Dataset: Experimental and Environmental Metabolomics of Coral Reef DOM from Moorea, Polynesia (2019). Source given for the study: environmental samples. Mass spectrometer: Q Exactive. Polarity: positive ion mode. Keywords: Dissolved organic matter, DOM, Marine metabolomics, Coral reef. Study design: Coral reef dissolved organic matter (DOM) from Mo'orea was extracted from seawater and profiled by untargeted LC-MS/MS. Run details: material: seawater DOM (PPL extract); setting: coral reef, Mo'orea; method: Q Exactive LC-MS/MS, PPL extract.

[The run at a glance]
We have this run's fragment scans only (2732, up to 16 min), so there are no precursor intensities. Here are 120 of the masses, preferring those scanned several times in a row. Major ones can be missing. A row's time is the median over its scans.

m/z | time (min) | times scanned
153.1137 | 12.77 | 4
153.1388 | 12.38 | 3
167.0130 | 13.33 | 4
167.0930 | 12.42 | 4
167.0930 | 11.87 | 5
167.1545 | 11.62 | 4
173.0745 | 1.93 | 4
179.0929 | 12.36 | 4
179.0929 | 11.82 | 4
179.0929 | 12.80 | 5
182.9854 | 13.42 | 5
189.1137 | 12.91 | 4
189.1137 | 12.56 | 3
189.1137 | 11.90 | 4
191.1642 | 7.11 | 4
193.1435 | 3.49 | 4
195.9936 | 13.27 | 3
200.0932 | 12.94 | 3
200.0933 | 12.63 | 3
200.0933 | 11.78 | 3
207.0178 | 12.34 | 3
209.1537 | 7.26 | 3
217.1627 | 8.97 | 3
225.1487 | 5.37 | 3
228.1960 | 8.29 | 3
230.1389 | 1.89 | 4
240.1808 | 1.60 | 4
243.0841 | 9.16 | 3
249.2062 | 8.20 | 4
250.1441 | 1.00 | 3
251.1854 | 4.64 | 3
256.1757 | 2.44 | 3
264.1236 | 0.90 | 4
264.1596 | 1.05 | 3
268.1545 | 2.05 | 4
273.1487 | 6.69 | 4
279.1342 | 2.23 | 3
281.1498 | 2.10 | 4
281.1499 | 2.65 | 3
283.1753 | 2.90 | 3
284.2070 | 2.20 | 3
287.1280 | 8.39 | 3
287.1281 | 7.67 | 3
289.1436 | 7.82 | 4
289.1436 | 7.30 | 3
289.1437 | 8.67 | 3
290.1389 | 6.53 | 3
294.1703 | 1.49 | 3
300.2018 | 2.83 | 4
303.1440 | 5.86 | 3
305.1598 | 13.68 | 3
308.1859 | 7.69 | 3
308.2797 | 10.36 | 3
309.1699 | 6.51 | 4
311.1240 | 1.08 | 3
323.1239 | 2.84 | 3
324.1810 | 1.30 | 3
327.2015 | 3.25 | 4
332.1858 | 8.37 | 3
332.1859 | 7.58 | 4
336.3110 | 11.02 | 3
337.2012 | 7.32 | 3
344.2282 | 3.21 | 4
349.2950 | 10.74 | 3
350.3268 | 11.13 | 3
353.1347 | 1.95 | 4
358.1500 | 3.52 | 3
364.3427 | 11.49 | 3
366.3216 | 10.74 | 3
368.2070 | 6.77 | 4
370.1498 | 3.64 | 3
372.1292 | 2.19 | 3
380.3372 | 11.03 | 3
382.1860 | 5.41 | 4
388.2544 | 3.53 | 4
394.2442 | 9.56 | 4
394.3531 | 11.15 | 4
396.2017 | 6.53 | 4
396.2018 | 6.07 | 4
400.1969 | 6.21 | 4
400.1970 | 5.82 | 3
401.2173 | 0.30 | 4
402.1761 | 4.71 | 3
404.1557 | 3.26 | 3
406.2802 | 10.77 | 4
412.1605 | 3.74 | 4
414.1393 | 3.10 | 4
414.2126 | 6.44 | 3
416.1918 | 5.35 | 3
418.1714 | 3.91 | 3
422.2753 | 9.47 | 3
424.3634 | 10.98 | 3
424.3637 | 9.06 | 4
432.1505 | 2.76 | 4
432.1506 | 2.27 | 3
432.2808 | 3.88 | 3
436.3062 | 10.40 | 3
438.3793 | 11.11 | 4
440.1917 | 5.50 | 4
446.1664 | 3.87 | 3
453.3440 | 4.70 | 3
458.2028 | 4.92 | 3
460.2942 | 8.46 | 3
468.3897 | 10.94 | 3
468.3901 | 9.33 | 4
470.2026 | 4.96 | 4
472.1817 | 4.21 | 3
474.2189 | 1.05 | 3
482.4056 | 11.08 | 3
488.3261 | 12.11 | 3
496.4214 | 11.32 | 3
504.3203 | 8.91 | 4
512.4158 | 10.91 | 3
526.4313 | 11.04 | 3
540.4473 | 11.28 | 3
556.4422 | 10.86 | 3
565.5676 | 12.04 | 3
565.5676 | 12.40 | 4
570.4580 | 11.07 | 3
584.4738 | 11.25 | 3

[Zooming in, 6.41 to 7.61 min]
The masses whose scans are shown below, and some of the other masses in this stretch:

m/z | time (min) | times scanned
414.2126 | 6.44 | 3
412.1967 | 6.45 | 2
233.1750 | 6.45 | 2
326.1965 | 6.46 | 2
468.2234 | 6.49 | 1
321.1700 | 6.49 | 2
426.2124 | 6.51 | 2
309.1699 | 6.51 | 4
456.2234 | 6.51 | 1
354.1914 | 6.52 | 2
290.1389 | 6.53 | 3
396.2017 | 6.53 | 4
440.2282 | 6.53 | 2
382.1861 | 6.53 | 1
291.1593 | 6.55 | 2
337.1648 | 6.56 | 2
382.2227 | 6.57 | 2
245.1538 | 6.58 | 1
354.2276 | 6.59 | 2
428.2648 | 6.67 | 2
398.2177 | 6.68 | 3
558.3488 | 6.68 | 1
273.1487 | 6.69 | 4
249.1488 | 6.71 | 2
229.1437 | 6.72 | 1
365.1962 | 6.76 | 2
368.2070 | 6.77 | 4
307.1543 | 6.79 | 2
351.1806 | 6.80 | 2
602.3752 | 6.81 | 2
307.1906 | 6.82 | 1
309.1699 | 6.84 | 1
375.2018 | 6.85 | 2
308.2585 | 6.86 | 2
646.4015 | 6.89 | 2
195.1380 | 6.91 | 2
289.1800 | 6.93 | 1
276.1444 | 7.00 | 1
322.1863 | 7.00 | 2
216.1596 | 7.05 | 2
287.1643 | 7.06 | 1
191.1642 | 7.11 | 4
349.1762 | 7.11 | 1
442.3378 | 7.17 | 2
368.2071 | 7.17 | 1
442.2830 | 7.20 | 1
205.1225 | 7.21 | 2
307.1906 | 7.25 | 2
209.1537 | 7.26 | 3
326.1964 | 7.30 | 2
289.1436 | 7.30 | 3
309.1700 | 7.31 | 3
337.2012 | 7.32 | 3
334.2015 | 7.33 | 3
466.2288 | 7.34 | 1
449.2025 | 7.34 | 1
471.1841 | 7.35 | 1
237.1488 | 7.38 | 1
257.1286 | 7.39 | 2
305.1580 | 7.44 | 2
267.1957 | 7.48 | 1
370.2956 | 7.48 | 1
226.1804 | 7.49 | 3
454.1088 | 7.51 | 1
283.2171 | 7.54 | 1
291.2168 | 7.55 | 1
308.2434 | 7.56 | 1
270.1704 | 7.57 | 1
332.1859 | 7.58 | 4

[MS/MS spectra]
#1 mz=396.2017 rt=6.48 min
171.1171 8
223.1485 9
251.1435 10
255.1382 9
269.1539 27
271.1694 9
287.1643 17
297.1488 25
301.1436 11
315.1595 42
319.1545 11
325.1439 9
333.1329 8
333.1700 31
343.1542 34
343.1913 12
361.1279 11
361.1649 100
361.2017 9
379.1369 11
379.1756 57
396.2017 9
Ion C20H30NO7+, likely [M+NH4]+ of C20H26O7; structure open.
Assigned peaks: 396.2017 precursor; 379.1756 C20H27O7+; 361.1649 C20H25O6+; 343.1542 C20H23O5+; 333.1700 C19H25O5+; 333.1329 C18H21O6+; 325.1439 C20H21O4+; 319.1545 C18H23O5+; 315.1595 C19H23O4+; 301.1436 C18H21O4+; 297.1488 C19H21O3+; 287.1643 C18H23O3+; 271.1694 C18H23O2+; 269.1539 C18H21O2+; 255.1382 C17H19O2+; 251.1435 C18H19O+; 223.1485 C17H19+; 171.1171 C13H15+

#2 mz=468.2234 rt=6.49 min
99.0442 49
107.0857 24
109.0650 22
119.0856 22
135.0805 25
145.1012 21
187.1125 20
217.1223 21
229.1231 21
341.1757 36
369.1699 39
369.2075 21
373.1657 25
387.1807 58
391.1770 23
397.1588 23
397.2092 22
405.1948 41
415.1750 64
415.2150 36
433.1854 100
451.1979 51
Composition C23H34NO9+; not identified further.
Assigned peaks: 451.1979 C23H31O9+; 433.1854 C23H29O8+; 415.1750 C23H27O7+; 397.2092 C20H31NO7+•; 387.1807 C22H27O6+; 373.1657 C21H25O6+; 369.1699 C22H25O5+; 341.1757 C21H25O4+; 229.1231 C15H17O2+; 217.1223 C14H17O2+; 187.1125 C13H15O+; 145.1012 C11H13+; 135.0805 C9H11O+; 119.0856 C9H11+; 109.0650 C7H9O+; 107.0857 C8H11+; 99.0442 C5H7O2+

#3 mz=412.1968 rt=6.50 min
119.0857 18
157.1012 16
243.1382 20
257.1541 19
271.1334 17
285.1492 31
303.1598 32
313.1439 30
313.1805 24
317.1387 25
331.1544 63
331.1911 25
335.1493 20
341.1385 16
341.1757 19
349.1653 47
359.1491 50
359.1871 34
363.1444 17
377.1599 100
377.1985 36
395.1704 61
Ion C20H30NO8+, likely [M+NH4]+ of C20H26O8; structure open.
Assigned peaks: 395.1704 C20H27O8+; 377.1599 C20H25O7+; 363.1444 C19H23O7+; 359.1491 C20H23O6+; 349.1653 C19H25O6+; 341.1385 C20H21O5+; 335.1493 C18H23O6+; 331.1544 C19H23O5+; 317.1387 C18H21O5+; 313.1439 C19H21O4+; 303.1598 C18H23O4+; 285.1492 C18H21O3+; 271.1334 C17H19O3+; 257.1541 C17H21O2+; 243.1382 C16H19O2+; 157.1012 C12H13+; 119.0857 C9H11+

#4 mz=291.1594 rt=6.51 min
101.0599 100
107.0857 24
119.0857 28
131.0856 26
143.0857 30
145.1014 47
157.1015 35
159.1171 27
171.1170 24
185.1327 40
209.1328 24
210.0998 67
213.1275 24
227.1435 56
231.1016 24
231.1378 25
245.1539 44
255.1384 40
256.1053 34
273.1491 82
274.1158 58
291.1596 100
Composition C17H23O4+; not identified further. Possibly formed in the source.
Assigned peaks: 291.1596 precursor; 273.1491 C17H21O3+; 255.1384 C17H19O2+; 245.1539 C16H21O2+; 231.1378 C15H19O2+; 231.1016 C14H15O3+; 227.1435 C16H19O+; 213.1275 C15H17O+; 209.1328 C16H17+; 185.1327 C14H17+; 171.1170 C13H15+; 159.1171 C12H15+; 157.1015 C12H13+; 145.1014 C11H13+; 143.0857 C11H11+; 131.0856 C10H11+; 119.0857 C9H11+; 107.0857 C8H11+; 101.0599 C5H9O2+

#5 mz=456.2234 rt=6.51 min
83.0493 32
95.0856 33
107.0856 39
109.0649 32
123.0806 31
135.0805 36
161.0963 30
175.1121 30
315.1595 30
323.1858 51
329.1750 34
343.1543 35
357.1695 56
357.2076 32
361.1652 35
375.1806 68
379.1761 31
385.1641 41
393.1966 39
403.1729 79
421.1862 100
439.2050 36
Ion C22H34NO9+, likely [M+NH4]+ of C22H30O9; structure open.
Assigned peaks: 421.1862 C22H29O8+; 385.1641 C22H25O6+; 379.1761 C20H27O7+; 375.1806 C21H27O6+; 361.1652 C20H25O6+; 357.1695 C21H25O5+; 343.1543 C20H23O5+; 329.1750 C20H25O4+; 323.1858 C18H27O5+; 315.1595 C19H23O4+; 175.1121 C12H15O+; 161.0963 C11H13O+; 135.0805 C9H11O+; 123.0806 C8H11O+; 109.0649 C7H9O+; 107.0856 C8H11+; 95.0856 C7H11+; 83.0493 C5H7O+

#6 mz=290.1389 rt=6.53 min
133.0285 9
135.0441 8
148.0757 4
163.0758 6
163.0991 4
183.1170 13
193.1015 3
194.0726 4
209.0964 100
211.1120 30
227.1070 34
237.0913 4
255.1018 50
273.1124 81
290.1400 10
Ion C16H20NO4+, likely [M+NH4]+ of C16H16O4; structure open.
Assigned peaks: 290.1400 precursor; 273.1124 C16H17O4+; 255.1018 C16H15O3+; 227.1070 C15H15O2+; 211.1120 C15H15O+; 209.0964 C15H13O+; 183.1170 C14H15+; 163.0758 C10H11O2+; 135.0441 C8H7O2+; 133.0285 C8H5O2+

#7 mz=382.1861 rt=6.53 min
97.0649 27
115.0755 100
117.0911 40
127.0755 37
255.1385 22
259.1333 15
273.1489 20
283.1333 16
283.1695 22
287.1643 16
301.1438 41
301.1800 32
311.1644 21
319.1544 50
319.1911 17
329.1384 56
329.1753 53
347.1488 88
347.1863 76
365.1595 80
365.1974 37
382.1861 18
Ion C19H28NO7+, likely [M+NH4]+ of C19H24O7; structure open.
Assigned peaks: 382.1861 precursor; 365.1595 C19H25O7+; 347.1488 C19H23O6+; 329.1384 C19H21O5+; 319.1544 C18H23O5+; 301.1438 C18H21O4+; 287.1643 C18H23O3+; 283.1333 C18H19O3+; 273.1489 C17H21O3+; 259.1333 C16H19O3+; 255.1385 C17H19O2+; 127.0755 C7H11O2+; 117.0911 C6H13O2+; 115.0755 C6H11O2+; 97.0649 C6H9O+

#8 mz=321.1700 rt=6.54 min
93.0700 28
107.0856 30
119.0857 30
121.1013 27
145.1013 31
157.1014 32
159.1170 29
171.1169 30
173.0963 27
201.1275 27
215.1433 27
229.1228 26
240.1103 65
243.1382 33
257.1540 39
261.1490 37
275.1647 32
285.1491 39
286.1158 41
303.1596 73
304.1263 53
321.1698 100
Composition C18H25O5+; not identified further.
Assigned peaks: 321.1698 precursor; 303.1596 C18H23O4+; 285.1491 C18H21O3+; 275.1647 C17H23O3+; 261.1490 C16H21O3+; 257.1540 C17H21O2+; 243.1382 C16H19O2+; 229.1228 C15H17O2+; 215.1433 C15H19O+; 201.1275 C14H17O+; 173.0963 C12H13O+; 171.1169 C13H15+; 159.1170 C12H15+; 157.1014 C12H13+; 145.1013 C11H13+; 121.1013 C9H13+; 119.0857 C9H11+; 107.0856 C8H11+; 93.0700 C7H9+

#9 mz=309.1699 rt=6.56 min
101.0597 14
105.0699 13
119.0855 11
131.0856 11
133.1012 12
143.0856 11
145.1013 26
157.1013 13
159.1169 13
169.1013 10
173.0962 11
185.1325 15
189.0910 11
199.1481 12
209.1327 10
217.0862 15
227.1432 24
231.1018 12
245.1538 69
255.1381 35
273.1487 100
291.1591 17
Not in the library, but it fragments like 5,8-Dihydroxy-3,5,8-trimethyl-4a,5,6,7,7a,8,9,9a-octahydroazuleno[6,5-b]furan-2(4H)-one (CC1=C2CC3C(CCC3(C)O)C(C)(O)CC2OC1=O) offset by +42.0106 = +C2H2O. (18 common, 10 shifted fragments) Formula C17H24O5, [M+H]+. The link is tentative.
Assigned peaks: 291.1591 C17H23O4+; 273.1487 C17H21O3+; 255.1381 C17H19O2+; 245.1538 C16H21O2+; 231.1018 C14H15O3+; 227.1432 C16H19O+; 189.0910 C12H13O2+; 185.1325 C14H17+; 173.0962 C12H13O+; 159.1169 C12H15+; 157.1013 C12H13+; 145.1013 C11H13+; 143.0856 C11H11+; 133.1012 C10H13+; 131.0856 C10H11+; 119.0855 C9H11+; 105.0699 C8H9+

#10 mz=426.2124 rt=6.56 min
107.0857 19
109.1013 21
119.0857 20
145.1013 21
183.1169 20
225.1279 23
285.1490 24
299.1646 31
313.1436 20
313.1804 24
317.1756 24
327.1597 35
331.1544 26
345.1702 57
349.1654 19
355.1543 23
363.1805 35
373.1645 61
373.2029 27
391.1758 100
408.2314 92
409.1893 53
Ion C21H32NO8+, likely [M+NH4]+ of C21H28O8; structure open.
Assigned peaks: 391.1758 C21H27O7+; 373.1645 C21H25O6+; 363.1805 C20H27O6+; 355.1543 C21H23O5+; 349.1654 C19H25O6+; 345.1702 C20H25O5+; 331.1544 C19H23O5+; 327.1597 C20H23O4+; 317.1756 C19H25O4+; 313.1804 C20H25O3+; 313.1436 C19H21O4+; 299.1646 C19H23O3+; 285.1490 C18H21O3+; 225.1279 C16H17O+; 183.1169 C14H15+; 145.1013 C11H13+; 119.0857 C9H11+; 109.1013 C8H13+; 107.0857 C8H11+

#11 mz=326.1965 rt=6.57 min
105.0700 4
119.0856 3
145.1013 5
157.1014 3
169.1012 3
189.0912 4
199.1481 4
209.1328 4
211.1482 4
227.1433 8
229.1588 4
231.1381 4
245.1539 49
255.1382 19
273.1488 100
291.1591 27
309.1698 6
Comes out with scan 9, and together they fit one molecule, C17H24O5, as [M+H]+ there and [M+NH4]+ here. The ion is then C17H28NO5+.
Assigned peaks: 309.1698 C17H25O5+; 291.1591 C17H23O4+; 273.1488 C17H21O3+; 255.1382 C17H19O2+; 245.1539 C16H21O2+; 231.1381 C15H19O2+; 227.1433 C16H19O+; 157.1014 C12H13+; 145.1013 C11H13+; 119.0856 C9H11+; 105.0700 C8H9+

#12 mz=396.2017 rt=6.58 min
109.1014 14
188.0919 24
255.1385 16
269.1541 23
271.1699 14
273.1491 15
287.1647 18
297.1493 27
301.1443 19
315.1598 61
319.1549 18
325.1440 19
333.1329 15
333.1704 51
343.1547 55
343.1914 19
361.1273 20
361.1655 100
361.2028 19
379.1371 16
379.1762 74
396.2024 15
Composition C20H30NO7+; not identified further.
Assigned peaks: 396.2024 precursor; 379.1762 C20H27O7+; 361.1655 C20H25O6+; 343.1547 C20H23O5+; 333.1704 C19H25O5+; 333.1329 C18H21O6+; 325.1440 C20H21O4+; 319.1549 C18H23O5+; 315.1598 C19H23O4+; 301.1443 C18H21O4+; 297.1493 C19H21O3+; 287.1647 C18H23O3+; 273.1491 C17H21O3+; 271.1699 C18H23O2+; 269.1541 C18H21O2+; 255.1385 C17H19O2+; 188.0919 C8H14NO4+; 109.1014 C8H13+

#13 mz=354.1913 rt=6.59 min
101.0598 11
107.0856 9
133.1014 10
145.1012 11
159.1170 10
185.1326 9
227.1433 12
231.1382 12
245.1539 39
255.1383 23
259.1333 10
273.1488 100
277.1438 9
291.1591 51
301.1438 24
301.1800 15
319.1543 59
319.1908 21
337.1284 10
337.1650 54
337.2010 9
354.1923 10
Ion C18H28NO6+, likely [M+NH4]+ of C18H24O6; structure open.
Assigned peaks: 354.1923 precursor; 337.1650 C18H25O6+; 319.1543 C18H23O5+; 301.1438 C18H21O4+; 291.1591 C17H23O4+; 277.1438 C16H21O4+; 273.1488 C17H21O3+; 259.1333 C16H19O3+; 255.1383 C17H19O2+; 245.1539 C16H21O2+; 231.1382 C15H19O2+; 227.1433 C16H19O+; 185.1326 C14H17+; 159.1170 C12H15+; 145.1012 C11H13+; 133.1014 C10H13+; 107.0856 C8H11+; 101.0598 C5H9O2+

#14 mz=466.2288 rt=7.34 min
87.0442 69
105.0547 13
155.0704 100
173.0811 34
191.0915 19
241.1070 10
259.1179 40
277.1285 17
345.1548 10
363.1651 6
[M+NH4]+ of C20H32O11, probably CC(O)CC(=O)OC(C)CC(=O)OC(C)CC(=O)OC(C)CC(=O)OC(C)CC(=O)O. Likely class: Carboxylic acids and derivatives.
Assigned peaks: 363.1651 C16H27O9+; 345.1548 C16H25O8+; 277.1285 C12H21O7+; 259.1179 C12H19O6+; 241.1070 C12H17O5+; 191.0915 C8H15O5+; 173.0811 C8H13O4+; 155.0704 C8H11O3+; 105.0547 C4H9O3+; 87.0442 C4H7O2+
Possible structures for C20H32O11 [M+NH4]+ (probability): CC(O)CC(=O)OC(C)CC(=O)OC(C)CC(=O)OC(C)CC(=O)OC(C)CC(=O)O: 0.74; something else: 0.26

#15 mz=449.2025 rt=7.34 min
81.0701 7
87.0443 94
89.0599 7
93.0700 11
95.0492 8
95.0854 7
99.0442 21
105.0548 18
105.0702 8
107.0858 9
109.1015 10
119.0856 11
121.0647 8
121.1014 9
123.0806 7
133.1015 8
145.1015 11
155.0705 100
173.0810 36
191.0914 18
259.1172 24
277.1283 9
Comes out with scan 14, and the two masses fit one molecule, C20H32O11, as [M+NH4]+ there and [M+H]+ here. Tentatively CC(O)CC(=O)OC(C)CC(=O)OC(C)CC(=O)OC(C)CC(=O)OC(C)CC(=O)O or a related isomer (C20H32O11, [M+H]+). Likely class: Carboxylic acids and derivatives.
Assigned peaks: 277.1283 C12H21O7+; 259.1172 C12H19O6+; 191.0914 C8H15O5+; 173.0810 C8H13O4+; 155.0705 C8H11O3+; 145.1015 C11H13+; 133.1015 C10H13+; 123.0806 C8H11O+; 121.1014 C9H13+; 121.0647 C8H9O+; 119.0856 C9H11+; 109.1015 C8H13+; 107.0858 C8H11+; 105.0702 C8H9+; 105.0548 C4H9O3+; 99.0442 C5H7O2+; 95.0854 C7H11+; 95.0492 C6H7O+; 93.0700 C7H9+; 89.0599 C4H9O2+; 87.0443 C4H7O2+; 81.0701 C6H9+
Possible structures for C20H32O11 [M+H]+ (probability): CC(O)CC(=O)OC(C)CC(=O)OC(C)CC(=O)OC(C)CC(=O)OC(C)CC(=O)O: 0.31; something else: 0.69

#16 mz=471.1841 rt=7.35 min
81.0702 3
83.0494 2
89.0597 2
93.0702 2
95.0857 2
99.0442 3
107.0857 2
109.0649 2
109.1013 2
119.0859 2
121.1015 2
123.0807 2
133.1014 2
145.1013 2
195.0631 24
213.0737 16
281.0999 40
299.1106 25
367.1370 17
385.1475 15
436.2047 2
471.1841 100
Appears at about the same time as scan 14, and the two masses fit one molecule, C20H32O11, as [M+NH4]+ there and [M+Na]+ here. [M+Na]+ of C20H32O11, probably CC(O)CC(=O)OC(C)CC(=O)OC(C)CC(=O)OC(C)CC(=O)OC(C)CC(=O)O. Likely class: Carboxylic acids and derivatives.
Assigned peaks: 471.1841 precursor; 385.1475 C16H26NaO9+; 367.1370 C16H24NaO8+; 299.1106 C12H20NaO7+; 281.0999 C12H18NaO6+; 213.0737 C8H14NaO5+; 195.0631 C8H12NaO4+; 145.1013 C11H13+; 133.1014 C10H13+; 123.0807 C8H11O+; 121.1015 C9H13+; 119.0859 C9H11+; 109.1013 C8H13+; 109.0649 C7H9O+; 107.0857 C8H11+; 99.0442 C5H7O2+; 95.0857 C7H11+; 93.0702 C7H9+; 89.0597 C4H9O2+; 83.0494 C5H7O+; 81.0702 C6H9+
Possible structures for C20H32O11 [M+Na]+ (probability): CC(O)CC(=O)OC(C)CC(=O)OC(C)CC(=O)OC(C)CC(=O)OC(C)CC(=O)O: 0.75; something else: 0.25

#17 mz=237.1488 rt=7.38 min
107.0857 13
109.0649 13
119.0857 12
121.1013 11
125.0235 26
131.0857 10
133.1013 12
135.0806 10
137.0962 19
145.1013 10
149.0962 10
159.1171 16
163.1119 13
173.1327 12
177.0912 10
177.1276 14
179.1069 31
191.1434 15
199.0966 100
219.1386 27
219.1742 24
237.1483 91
Composition C14H21O3+; not identified further.
Assigned peaks: 237.1483 precursor; 219.1386 C14H19O2+; 191.1434 C13H19O+; 179.1069 C11H15O2+; 177.1276 C12H17O+; 177.0912 C11H13O2+; 173.1327 C13H17+; 163.1119 C11H15O+; 159.1171 C12H15+; 149.0962 C10H13O+; 145.1013 C11H13+; 137.0962 C9H13O+; 135.0806 C9H11O+; 133.1013 C10H13+; 131.0857 C10H11+; 125.0235 C6H5O3+; 121.1013 C9H13+; 119.0857 C9H11+; 109.0649 C7H9O+; 107.0857 C8H11+

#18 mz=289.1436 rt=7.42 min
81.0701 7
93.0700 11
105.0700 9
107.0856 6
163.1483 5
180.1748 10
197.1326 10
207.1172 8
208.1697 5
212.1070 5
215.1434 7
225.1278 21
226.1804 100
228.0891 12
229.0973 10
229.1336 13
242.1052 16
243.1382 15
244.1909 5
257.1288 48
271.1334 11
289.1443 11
Composition C17H21O4+; not identified further. A better scan would help confirm this. Some main peaks are unassigned, so the spectrum may be mixed.

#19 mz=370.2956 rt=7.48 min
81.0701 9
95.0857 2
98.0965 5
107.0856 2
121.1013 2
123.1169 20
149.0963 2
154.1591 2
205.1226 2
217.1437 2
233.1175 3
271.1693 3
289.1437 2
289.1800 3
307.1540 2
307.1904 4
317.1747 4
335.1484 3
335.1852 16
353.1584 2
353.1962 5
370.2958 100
Best ion formula, uncertain: C21H40NO4+.

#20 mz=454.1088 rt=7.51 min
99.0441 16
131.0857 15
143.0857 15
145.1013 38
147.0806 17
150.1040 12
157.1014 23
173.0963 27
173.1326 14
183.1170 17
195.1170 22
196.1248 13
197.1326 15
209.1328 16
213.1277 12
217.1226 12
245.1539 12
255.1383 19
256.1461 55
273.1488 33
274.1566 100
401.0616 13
Likely calcium adduct ion: CaC18H26N2O7S+.

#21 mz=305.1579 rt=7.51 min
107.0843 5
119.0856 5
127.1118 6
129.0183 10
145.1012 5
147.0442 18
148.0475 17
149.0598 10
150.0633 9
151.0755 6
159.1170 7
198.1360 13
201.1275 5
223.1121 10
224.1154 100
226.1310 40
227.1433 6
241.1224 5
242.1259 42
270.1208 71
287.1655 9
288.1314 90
Composition C17H22NO4+; not identified further. What was isolated is the M+1 isotope of that ion.

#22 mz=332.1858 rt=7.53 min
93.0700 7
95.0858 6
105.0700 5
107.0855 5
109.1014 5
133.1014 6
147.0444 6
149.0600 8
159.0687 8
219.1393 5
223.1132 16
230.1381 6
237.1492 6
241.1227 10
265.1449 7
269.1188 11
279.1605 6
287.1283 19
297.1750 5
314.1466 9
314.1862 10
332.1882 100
Losses from the precursor: C2H7N to 287.1283, C3H9NO2 to 241.1227. Small ions: 133.1014 C10H13+, 109.1014 C8H13+, 107.0855 C8H11+, 105.0700 C8H9+, 95.0858 C7H11+, 93.0700 C7H9+.

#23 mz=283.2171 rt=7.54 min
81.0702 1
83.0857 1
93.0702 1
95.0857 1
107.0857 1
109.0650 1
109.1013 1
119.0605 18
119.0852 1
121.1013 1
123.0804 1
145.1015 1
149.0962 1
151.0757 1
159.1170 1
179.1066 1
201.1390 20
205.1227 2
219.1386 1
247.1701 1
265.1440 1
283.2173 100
Ion C19H27N2+, likely [M+H]+ of C19H26N2; structure open.
Assigned peaks: 283.2173 precursor; 201.1390 C13H17N2+; 159.1170 C12H15+; 145.1015 C11H13+; 121.1013 C9H13+; 119.0852 C9H11+; 119.0605 C7H7N2+; 109.1013 C8H13+; 107.0857 C8H11+; 95.0857 C7H11+; 93.0702 C7H9+; 83.0857 C6H11+; 81.0702 C6H9+

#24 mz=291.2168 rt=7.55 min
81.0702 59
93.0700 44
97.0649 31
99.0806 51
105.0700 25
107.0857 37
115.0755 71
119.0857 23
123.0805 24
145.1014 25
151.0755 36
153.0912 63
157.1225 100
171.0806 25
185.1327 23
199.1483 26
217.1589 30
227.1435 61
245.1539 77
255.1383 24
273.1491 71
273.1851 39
Best ion formula, uncertain: C15H31O5+. A better scan would help confirm this.
Assigned peaks: 157.1225 C9H17O2+; 153.0912 C9H13O2+; 151.0755 C9H11O2+; 145.1014 C11H13+; 123.0805 C8H11O+; 119.0857 C9H11+; 115.0755 C6H11O2+; 107.0857 C8H11+; 105.0700 C8H9+; 99.0806 C6H11O+; 97.0649 C6H9O+; 93.0700 C7H9+; 81.0702 C6H9+

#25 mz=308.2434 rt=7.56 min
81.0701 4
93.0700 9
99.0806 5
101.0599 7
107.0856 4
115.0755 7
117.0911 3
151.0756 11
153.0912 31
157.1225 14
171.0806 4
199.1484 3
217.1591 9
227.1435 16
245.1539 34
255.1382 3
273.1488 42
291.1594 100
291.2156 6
Composition C15H34NO5+; not identified further. A better scan would help confirm this. Some main peaks are unassigned, so the spectrum may be mixed.

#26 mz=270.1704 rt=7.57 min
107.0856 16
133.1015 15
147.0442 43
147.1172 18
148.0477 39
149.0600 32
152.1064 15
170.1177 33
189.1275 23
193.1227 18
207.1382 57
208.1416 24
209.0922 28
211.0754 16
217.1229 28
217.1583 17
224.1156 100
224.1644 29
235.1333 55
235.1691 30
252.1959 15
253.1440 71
Composition C14H24NO4+; not identified further.
Assigned peaks: 253.1440 C14H21O4+; 235.1333 C14H19O3+; 224.1644 C13H22NO2+; 217.1229 C14H17O2+; 207.1382 C13H19O2+; 193.1227 C12H17O2+; 189.1275 C13H17O+; 170.1177 C9H16NO2+; 152.1064 C9H14NO+; 147.1172 C11H15+; 147.0442 C9H7O2+; 133.1015 C10H13+; 107.0856 C8H11+

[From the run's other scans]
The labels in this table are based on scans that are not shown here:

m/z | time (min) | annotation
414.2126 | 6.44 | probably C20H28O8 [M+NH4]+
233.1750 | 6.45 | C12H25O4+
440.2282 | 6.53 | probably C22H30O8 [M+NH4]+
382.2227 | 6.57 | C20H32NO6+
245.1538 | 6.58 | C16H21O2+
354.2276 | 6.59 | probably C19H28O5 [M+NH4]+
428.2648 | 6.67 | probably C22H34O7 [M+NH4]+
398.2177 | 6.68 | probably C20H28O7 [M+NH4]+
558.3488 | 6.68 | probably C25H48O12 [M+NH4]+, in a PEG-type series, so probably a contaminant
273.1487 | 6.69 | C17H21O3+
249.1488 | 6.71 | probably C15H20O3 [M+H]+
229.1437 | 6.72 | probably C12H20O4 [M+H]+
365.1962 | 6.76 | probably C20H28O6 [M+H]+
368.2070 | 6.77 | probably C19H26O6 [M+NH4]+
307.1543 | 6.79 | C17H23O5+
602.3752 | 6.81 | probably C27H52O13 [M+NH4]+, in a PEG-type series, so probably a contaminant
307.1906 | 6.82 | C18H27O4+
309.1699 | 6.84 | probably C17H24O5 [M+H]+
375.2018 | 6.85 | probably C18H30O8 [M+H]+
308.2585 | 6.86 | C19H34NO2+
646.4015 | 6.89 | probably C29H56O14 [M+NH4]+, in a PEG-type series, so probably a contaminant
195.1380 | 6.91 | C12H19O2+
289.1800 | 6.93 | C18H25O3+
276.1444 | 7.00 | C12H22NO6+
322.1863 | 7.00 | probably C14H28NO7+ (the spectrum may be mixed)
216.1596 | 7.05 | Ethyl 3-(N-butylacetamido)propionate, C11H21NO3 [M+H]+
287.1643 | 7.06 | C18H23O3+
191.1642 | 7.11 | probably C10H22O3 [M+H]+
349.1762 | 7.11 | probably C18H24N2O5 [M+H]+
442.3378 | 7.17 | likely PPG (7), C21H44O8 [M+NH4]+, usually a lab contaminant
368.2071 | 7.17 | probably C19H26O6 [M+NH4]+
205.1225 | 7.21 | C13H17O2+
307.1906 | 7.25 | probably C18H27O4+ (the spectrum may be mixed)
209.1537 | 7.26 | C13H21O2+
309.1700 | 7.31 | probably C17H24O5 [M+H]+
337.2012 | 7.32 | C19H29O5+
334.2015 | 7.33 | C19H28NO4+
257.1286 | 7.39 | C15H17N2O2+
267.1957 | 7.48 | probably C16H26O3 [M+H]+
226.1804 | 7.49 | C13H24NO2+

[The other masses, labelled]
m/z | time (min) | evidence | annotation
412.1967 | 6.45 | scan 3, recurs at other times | probably C20H26O8 [M+NH4]+ (perhaps background, or a peak's tail)
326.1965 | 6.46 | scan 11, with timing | probably [M+NH4]+ of the molecule that gives 309.1699 (C17H24O5)
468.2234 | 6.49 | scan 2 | C23H34NO9+
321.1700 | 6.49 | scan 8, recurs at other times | C18H25O5+ (perhaps background, or a peak's tail)
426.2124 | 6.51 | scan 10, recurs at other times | probably C21H28O8 [M+NH4]+ (perhaps background, or a peak's tail)
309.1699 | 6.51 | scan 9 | probably C17H24O5 [M+H]+
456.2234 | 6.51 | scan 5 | probably C22H30O9 [M+NH4]+
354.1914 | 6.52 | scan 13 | probably C18H24O6 [M+NH4]+
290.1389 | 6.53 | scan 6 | probably C16H16O4 [M+NH4]+
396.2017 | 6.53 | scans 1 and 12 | probably C20H26O7 [M+NH4]+
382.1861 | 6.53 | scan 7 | probably C19H24O7 [M+NH4]+
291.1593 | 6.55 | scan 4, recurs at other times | C17H23O4+ (perhaps background, or a peak's tail)
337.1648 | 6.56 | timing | probably [M+H]+ of the molecule that gives 354.1914 (C18H24O6)
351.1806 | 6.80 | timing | probably [M+H]+ of the molecule that gives 368.2070 (C19H26O6)
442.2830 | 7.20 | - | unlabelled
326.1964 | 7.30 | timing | probably [M+NH4]+ of the molecule that gives 309.1700 (C17H24O5)
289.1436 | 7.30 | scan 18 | probably C17H21O4+ (the spectrum may be mixed)
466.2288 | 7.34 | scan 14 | likely CC(O)CC(=O)OC(C)CC(=O)OC(C)CC(=O)OC(C)CC(=O)OC(C)CC(=O)O, C20H32O11 [M+NH4]+
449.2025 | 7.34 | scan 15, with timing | probably [M+H]+ of the molecule that gives 466.2288 (C20H32O11)
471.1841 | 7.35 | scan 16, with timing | probably [M+Na]+ of the molecule that gives 466.2288 (C20H32O11)
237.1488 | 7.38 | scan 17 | C14H21O3+
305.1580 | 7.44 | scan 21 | perhaps an isotope peak of C17H22NO4+
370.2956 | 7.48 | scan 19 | tentatively C21H40NO4+
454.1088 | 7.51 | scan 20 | probably a calcium adduct ion
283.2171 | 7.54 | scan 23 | probably C19H26N2 [M+H]+
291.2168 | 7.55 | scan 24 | tentatively C15H31O5+
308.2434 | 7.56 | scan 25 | probably C15H34NO5+ (the spectrum may be mixed)
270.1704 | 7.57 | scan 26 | C14H24NO4+
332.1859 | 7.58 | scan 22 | unlabelled

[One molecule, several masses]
- At 6.51 min, 2 masses probably come from one molecule, C17H24O5: 309.1699 [M+H]+ and 326.1965 [M+NH4]+.
- At 6.52 min, 2 masses probably come from one molecule, C18H24O6: 354.1914 [M+NH4]+ and 337.1648 [M+H]+.
- At 6.77 min, 2 masses probably come from one molecule, C19H26O6: 368.2070 [M+NH4]+ and 351.1806 [M+H]+.
- At 7.31 min, 2 masses probably come from one molecule, C17H24O5: 309.1700 [M+H]+ and 326.1964 [M+NH4]+.
- At 7.34 min, 3 masses probably come from one molecule, likely CC(O)CC(=O)OC(C)CC(=O)OC(C)CC(=O)OC(C)CC(=O)OC(C)CC(=O)O (C20H32O11): 466.2288 [M+NH4]+, 449.2025 [M+H]+ and 471.1841 [M+Na]+.